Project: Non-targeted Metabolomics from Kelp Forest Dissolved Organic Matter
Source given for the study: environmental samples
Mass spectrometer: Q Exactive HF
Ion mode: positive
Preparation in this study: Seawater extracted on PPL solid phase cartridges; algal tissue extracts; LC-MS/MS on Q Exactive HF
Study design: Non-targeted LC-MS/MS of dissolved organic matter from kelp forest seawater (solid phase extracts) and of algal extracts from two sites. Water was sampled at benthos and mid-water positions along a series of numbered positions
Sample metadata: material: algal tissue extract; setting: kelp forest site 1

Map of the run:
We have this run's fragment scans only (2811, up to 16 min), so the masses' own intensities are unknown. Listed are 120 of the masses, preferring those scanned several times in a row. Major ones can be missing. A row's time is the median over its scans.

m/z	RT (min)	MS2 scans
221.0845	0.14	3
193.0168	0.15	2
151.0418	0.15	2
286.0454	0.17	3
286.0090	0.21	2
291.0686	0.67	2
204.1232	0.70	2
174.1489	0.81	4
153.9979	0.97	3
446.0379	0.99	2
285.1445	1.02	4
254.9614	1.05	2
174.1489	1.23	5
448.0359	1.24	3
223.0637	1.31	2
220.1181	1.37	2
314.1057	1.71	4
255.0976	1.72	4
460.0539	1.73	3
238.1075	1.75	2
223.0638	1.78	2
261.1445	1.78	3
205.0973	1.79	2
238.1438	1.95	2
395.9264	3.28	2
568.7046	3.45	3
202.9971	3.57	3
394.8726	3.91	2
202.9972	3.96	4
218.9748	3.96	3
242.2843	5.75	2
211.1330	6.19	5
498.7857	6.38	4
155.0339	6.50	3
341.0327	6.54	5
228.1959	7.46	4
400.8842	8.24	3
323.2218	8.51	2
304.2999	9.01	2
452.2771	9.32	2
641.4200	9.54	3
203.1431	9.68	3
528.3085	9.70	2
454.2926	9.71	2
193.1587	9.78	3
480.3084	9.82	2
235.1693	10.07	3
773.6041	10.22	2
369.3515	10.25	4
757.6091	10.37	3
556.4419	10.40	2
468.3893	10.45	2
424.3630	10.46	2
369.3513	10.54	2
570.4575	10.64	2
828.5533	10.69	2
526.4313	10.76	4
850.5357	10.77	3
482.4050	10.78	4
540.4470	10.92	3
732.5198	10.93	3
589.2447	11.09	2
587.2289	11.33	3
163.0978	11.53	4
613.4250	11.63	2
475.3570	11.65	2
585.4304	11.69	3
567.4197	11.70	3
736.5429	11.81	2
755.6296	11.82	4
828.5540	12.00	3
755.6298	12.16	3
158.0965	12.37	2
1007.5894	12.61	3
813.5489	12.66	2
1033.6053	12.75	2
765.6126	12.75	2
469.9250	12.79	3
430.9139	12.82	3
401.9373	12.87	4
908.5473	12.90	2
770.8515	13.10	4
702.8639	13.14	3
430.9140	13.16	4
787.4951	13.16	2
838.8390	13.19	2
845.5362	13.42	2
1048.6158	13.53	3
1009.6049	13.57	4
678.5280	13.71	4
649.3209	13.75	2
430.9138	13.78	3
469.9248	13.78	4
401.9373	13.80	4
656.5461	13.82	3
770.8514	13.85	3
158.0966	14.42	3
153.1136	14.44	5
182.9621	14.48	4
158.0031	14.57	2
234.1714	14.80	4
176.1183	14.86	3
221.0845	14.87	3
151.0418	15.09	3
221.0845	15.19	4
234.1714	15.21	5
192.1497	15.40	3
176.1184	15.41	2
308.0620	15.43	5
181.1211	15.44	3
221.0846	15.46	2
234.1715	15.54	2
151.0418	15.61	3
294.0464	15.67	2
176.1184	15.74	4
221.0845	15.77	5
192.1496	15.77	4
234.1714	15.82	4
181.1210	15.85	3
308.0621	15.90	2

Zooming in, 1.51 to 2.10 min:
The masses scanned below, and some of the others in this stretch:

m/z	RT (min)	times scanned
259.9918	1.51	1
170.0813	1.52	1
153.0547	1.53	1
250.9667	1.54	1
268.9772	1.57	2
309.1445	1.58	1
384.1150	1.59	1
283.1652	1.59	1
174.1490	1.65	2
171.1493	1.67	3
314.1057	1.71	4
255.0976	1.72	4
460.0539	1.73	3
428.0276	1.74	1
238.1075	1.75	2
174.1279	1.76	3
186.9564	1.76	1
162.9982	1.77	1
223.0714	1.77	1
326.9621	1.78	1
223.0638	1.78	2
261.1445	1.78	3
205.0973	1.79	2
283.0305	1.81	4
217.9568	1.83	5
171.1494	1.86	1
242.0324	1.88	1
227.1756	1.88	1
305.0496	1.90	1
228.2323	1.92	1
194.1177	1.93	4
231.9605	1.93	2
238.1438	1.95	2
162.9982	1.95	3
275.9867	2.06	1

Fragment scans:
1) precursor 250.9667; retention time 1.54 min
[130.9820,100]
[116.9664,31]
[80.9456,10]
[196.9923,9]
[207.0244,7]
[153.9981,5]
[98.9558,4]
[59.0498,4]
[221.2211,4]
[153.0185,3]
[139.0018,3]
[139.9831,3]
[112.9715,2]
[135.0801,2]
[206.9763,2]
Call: Reads as inorganic or metal-containing ion.

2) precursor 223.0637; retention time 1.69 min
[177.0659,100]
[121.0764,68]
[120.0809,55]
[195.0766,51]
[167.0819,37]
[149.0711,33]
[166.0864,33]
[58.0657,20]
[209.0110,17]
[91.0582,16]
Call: Small ions: 121.0764 C7H9N2+, 120.0809 C8H10N+, 58.0657 C3H8N+. Often a marker: 120.0809 (phenylalanine immonium); isomers are possible.

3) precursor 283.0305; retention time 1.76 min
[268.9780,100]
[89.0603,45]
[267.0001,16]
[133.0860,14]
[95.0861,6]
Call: Reads as inorganic or metal-containing ion. A better scan would help confirm this.

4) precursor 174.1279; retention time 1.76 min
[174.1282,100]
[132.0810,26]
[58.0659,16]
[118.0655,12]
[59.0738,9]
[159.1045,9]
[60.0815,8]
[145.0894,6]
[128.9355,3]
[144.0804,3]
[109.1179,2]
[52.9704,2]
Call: Neutral losses: C3H6 to 132.0810, C4H8 to 118.0655. Fragment formulas: 132.0810 C9H10N+, 118.0655 C8H8N+, 60.0815 C3H10N+, 58.0659 C3H8N+. Likely formula C12H15N ([M+H]+, ion C12H16N+).
Possible structures for C12H15N [M+H]+ (probability):
2,2,4-Trimethyl-1,2-dihydroquinoline, CC1=CC(C)(C)Nc2ccccc21, p=0.27
something else, p=0.73

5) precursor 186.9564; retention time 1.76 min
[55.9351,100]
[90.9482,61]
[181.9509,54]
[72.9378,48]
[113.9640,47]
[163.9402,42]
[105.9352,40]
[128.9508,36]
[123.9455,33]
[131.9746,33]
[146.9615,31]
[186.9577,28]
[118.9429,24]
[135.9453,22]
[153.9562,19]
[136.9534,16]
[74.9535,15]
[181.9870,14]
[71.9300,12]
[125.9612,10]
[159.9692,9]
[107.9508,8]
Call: Reads as inorganic or metal-containing ion.

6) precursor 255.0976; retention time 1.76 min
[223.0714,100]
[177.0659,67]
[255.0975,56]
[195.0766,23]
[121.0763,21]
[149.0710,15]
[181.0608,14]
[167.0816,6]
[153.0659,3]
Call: Fragment formulas: 223.0714 C10H11N2O4+, 195.0766 C9H11N2O3+, 177.0659 C9H9N2O2+, 121.0763 C7H9N2+. The ion is C11H15N2O5+.

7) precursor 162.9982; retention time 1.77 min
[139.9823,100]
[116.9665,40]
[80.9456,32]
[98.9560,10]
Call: Reads as inorganic or metal-containing ion.

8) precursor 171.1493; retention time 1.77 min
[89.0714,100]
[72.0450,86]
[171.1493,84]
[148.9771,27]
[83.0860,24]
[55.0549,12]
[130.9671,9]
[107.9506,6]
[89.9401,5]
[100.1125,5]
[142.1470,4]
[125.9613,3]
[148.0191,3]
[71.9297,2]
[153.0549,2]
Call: Fragment formulas: 89.0714 C3H9N2O+, 83.0860 C6H11+, 72.0450 C3H6NO+, 55.0549 C4H7+. Likely formula C9H18N2O ([M+H]+, ion C9H19N2O+).
Possible structures for C9H18N2O [M+H]+ (probability):
3-Cyclohexyl-1,1-dimethylurea, CN(C)C(=O)NC1CCCCC1, p=0.14
something else, p=0.86

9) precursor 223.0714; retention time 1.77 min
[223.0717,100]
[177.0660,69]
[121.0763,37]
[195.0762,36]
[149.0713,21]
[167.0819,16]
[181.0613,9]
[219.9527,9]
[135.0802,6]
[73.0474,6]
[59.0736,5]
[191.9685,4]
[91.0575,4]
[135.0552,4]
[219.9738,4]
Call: Neutral losses: CO to 195.0762, C2H2O to 181.0613, CH2O2 to 177.0660, C2H2O3 to 149.0713. Fragments: 195.0762 C9H11N2O3+, 177.0660 C9H9N2O2+, 121.0763 C7H9N2+. Likely formula C10H10N2O4 ([M+H]+, ion C10H11N2O4+).

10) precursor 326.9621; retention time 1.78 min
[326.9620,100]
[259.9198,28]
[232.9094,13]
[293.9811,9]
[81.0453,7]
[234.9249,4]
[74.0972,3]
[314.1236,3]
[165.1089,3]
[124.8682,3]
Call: Reads as inorganic or metal-containing ion.

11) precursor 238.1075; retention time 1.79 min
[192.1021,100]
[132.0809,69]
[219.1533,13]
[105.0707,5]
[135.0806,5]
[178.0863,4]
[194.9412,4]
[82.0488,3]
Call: Fragment formulas: 192.1021 C11H14NO2+, 132.0809 C9H10N+. Likely formula C12H15NO4 ([M+H]+, ion C12H16NO4+). Likely class: Carboxylic acids and derivatives.
Possible structures for C12H15NO4 [M+H]+ (probability):
2-(2-carboxyethylamino)-3-phenylpropanoic acid, O=C(O)CCNC(Cc1ccccc1)C(=O)O (in silico), p=0.22
something else, p=0.78

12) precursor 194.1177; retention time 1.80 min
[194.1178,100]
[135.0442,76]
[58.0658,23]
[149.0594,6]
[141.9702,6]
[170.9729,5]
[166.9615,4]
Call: Neutral losses: C3H9N to 135.0442. Fragments: 149.0594 C9H9O2+, 135.0442 C8H7O2+, 58.0658 C3H8N+. Tentatively (4-carboxyphenyl)methyl-trimethylazanium, C[N+](C)(C)Cc1ccc(C(=O)O)cc1 (C11H16NO2, [M]+).
Possible structures for C11H16NO2 [M]+ (probability):
(4-carboxyphenyl)methyl-trimethylazanium, C[N+](C)(C)Cc1ccc(C(=O)O)cc1, p=0.56
(3-carboxyphenyl)methyl-trimethylazanium, C[N+](C)(C)Cc1cccc(C(=O)O)c1, p=0.06
something else, p=0.38

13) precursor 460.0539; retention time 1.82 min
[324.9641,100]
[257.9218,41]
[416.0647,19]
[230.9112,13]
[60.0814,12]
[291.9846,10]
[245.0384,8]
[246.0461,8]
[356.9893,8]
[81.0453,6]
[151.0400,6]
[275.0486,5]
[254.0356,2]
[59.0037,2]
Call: Neutral losses: CO2 to 416.0647. Small ions: 81.0453 C4H5N2+.

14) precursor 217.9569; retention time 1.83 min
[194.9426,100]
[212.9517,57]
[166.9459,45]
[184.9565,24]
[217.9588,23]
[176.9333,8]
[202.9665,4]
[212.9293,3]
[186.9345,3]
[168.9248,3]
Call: Reads as inorganic or metal-containing ion.

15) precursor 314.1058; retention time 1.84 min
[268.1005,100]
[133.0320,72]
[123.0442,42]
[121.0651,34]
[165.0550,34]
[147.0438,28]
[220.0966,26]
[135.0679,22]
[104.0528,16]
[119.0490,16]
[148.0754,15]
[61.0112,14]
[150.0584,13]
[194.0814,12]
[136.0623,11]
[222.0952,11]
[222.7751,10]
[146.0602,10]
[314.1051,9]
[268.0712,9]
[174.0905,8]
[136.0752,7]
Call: Neutral losses: CH2O2 to 268.1005. Peaks explained: 268.1005 C13H18NO3S+, 133.0320 C5H9O2S+, 123.0442 C7H7O2+, 121.0651 C8H9O+. [M+H]+ of C14H19NO5S, probably CSCCC(NC(Cc1ccc(O)cc1)C(=O)O)C(=O)O. Likely class: Carboxylic acids and derivatives.
Possible structures for C14H19NO5S [M+H]+ (probability):
CSCCC(NC(Cc1ccc(O)cc1)C(=O)O)C(=O)O, p=0.70
something else, p=0.30

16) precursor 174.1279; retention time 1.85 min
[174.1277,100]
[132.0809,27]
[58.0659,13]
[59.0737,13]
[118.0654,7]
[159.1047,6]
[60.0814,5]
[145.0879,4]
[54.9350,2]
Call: Neutral losses: C3H6 to 132.0809, C4H8 to 118.0654. Likely formula C12H15N ([M+H]+, ion C12H16N+).
Possible structures for C12H15N [M+H]+ (probability):
2,2,4-Trimethyl-1,2-dihydroquinoline, CC1=CC(C)(C)Nc2ccccc21, p=0.27
something else, p=0.73

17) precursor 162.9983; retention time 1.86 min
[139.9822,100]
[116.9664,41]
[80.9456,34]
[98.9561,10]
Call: Reads as inorganic or metal-containing ion.

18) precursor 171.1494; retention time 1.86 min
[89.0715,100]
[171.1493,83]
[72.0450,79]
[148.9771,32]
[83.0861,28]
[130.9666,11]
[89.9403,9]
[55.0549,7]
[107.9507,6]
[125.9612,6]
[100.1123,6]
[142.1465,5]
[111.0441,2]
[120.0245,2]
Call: Peaks explained: 89.0715 C3H9N2O+, 83.0861 C6H11+, 72.0450 C3H6NO+. Likely formula C9H18N2O ([M+H]+, ion C9H19N2O+).
Possible structures for C9H18N2O [M+H]+ (probability):
3-Cyclohexyl-1,1-dimethylurea, CN(C)C(=O)NC1CCCCC1, p=0.38
something else, p=0.62

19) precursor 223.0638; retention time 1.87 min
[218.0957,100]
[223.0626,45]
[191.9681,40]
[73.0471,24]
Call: Best ion formula, uncertain: C8H15O5S+. A better scan would help confirm this. Much of the strong signal is not assigned to this ion.

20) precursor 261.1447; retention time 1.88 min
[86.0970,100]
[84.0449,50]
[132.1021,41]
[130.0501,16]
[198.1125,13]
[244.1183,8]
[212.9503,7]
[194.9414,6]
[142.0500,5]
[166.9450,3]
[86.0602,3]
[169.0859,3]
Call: Losses: H3N (ammonia) to 244.1183, C5H7NO3 (pyroglutamic acid) to 132.1021. Diagnostic: 86.0970 leucine/isoleucine immonium. C11H20N2O5, seen as [M+H]+. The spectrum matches gamma-Glutamylleucine, CC(C)CC(NC(=O)CCC(N)C(=O)O)C(=O)O (MSI level 2). A positional isomer or stereoisomer could give the same spectrum. (Organic acids and derivatives / Carboxylic acids and derivatives)

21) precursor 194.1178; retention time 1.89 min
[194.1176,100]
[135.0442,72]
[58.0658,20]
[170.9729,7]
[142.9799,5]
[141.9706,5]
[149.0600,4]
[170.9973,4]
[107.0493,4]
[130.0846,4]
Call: Neutral losses: C3H9N to 135.0442. Fragment formulas: 149.0600 C9H9O2+, 135.0442 C8H7O2+, 107.0493 C7H7O+, 58.0658 C3H8N+. Tentatively (4-carboxyphenyl)methyl-trimethylazanium, C[N+](C)(C)Cc1ccc(C(=O)O)cc1 (C11H16NO2, [M]+).
Possible structures for C11H16NO2 [M]+ (probability):
(4-carboxyphenyl)methyl-trimethylazanium, C[N+](C)(C)Cc1ccc(C(=O)O)cc1, p=0.56
(3-carboxyphenyl)methyl-trimethylazanium, C[N+](C)(C)Cc1cccc(C(=O)O)c1, p=0.06
something else, p=0.38

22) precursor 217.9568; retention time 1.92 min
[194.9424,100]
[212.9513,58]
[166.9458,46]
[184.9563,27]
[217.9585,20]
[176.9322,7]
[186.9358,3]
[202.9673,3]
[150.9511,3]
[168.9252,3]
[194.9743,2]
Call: Reads as inorganic or metal-containing ion.

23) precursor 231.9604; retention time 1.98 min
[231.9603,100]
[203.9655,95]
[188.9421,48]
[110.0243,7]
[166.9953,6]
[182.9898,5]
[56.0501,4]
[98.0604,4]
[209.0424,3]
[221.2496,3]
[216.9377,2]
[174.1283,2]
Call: Likely formula C7H6BrNO3 ([M+H]+, ion C7H7BrNO3+).

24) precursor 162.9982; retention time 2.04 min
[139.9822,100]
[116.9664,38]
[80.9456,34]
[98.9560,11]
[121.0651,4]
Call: Reads as inorganic or metal-containing ion.

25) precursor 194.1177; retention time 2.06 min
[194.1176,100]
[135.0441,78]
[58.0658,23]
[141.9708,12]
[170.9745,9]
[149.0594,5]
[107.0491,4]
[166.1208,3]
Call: Neutral losses: C3H9N to 135.0441. Tentatively (4-carboxyphenyl)methyl-trimethylazanium, C[N+](C)(C)Cc1ccc(C(=O)O)cc1 (C11H16NO2, [M]+).
Possible structures for C11H16NO2 [M]+ (probability):
(4-carboxyphenyl)methyl-trimethylazanium, C[N+](C)(C)Cc1ccc(C(=O)O)cc1, p=0.56
(3-carboxyphenyl)methyl-trimethylazanium, C[N+](C)(C)Cc1cccc(C(=O)O)c1, p=0.06
something else, p=0.38

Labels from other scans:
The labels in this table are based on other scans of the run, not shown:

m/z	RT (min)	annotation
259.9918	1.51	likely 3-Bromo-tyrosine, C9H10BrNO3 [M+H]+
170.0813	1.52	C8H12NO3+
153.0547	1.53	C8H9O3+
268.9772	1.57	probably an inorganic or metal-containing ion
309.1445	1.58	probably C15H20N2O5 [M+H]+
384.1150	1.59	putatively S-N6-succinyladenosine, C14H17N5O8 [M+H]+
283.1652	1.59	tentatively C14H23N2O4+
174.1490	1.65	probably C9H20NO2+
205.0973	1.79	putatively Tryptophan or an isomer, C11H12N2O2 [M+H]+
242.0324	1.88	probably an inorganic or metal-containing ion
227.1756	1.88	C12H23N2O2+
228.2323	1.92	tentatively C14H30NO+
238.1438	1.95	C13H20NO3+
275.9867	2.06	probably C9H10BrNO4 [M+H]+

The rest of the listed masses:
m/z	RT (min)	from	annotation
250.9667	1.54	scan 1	probably an inorganic or metal-containing ion
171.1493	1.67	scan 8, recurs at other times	probably C9H18N2O [M+H]+ (perhaps background, or a peak's tail)
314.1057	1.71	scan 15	likely CSCCC(NC(Cc1ccc(O)cc1)C(=O)O)C(=O)O, C14H19NO5S [M+H]+
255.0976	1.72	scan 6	C11H15N2O5+
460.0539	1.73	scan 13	unlabelled
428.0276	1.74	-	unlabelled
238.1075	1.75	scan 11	probably C12H15NO4 [M+H]+
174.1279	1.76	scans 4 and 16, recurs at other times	probably C12H15N [M+H]+ (perhaps background, or a peak's tail)
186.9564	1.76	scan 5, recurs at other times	probably an inorganic or metal-containing ion (perhaps background, or a peak's tail)
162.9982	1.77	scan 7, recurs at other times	probably an inorganic or metal-containing ion (perhaps background, or a peak's tail)
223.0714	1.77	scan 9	probably C10H10N2O4 [M+H]+
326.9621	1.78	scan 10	probably an inorganic or metal-containing ion
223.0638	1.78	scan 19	tentatively C8H15O5S+ (the spectrum may be mixed)
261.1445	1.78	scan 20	putatively gamma-Glutamylleucine or an isomer, C11H20N2O5 [M+H]+
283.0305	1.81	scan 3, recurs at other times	probably an inorganic or metal-containing ion (perhaps background, or a peak's tail)
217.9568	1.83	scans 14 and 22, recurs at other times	probably an inorganic or metal-containing ion (perhaps background, or a peak's tail)
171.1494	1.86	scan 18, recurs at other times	probably C9H18N2O [M+H]+ (perhaps background, or a peak's tail)
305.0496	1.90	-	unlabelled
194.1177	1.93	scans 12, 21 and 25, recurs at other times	tentatively (4-carboxyphenyl)methyl-trimethylazanium, C11H16NO2 [M]+, usually a lab contaminant (perhaps background, or a peak's tail)
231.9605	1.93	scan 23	probably C7H6BrNO3 [M+H]+
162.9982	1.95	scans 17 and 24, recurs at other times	probably an inorganic or metal-containing ion (perhaps background, or a peak's tail)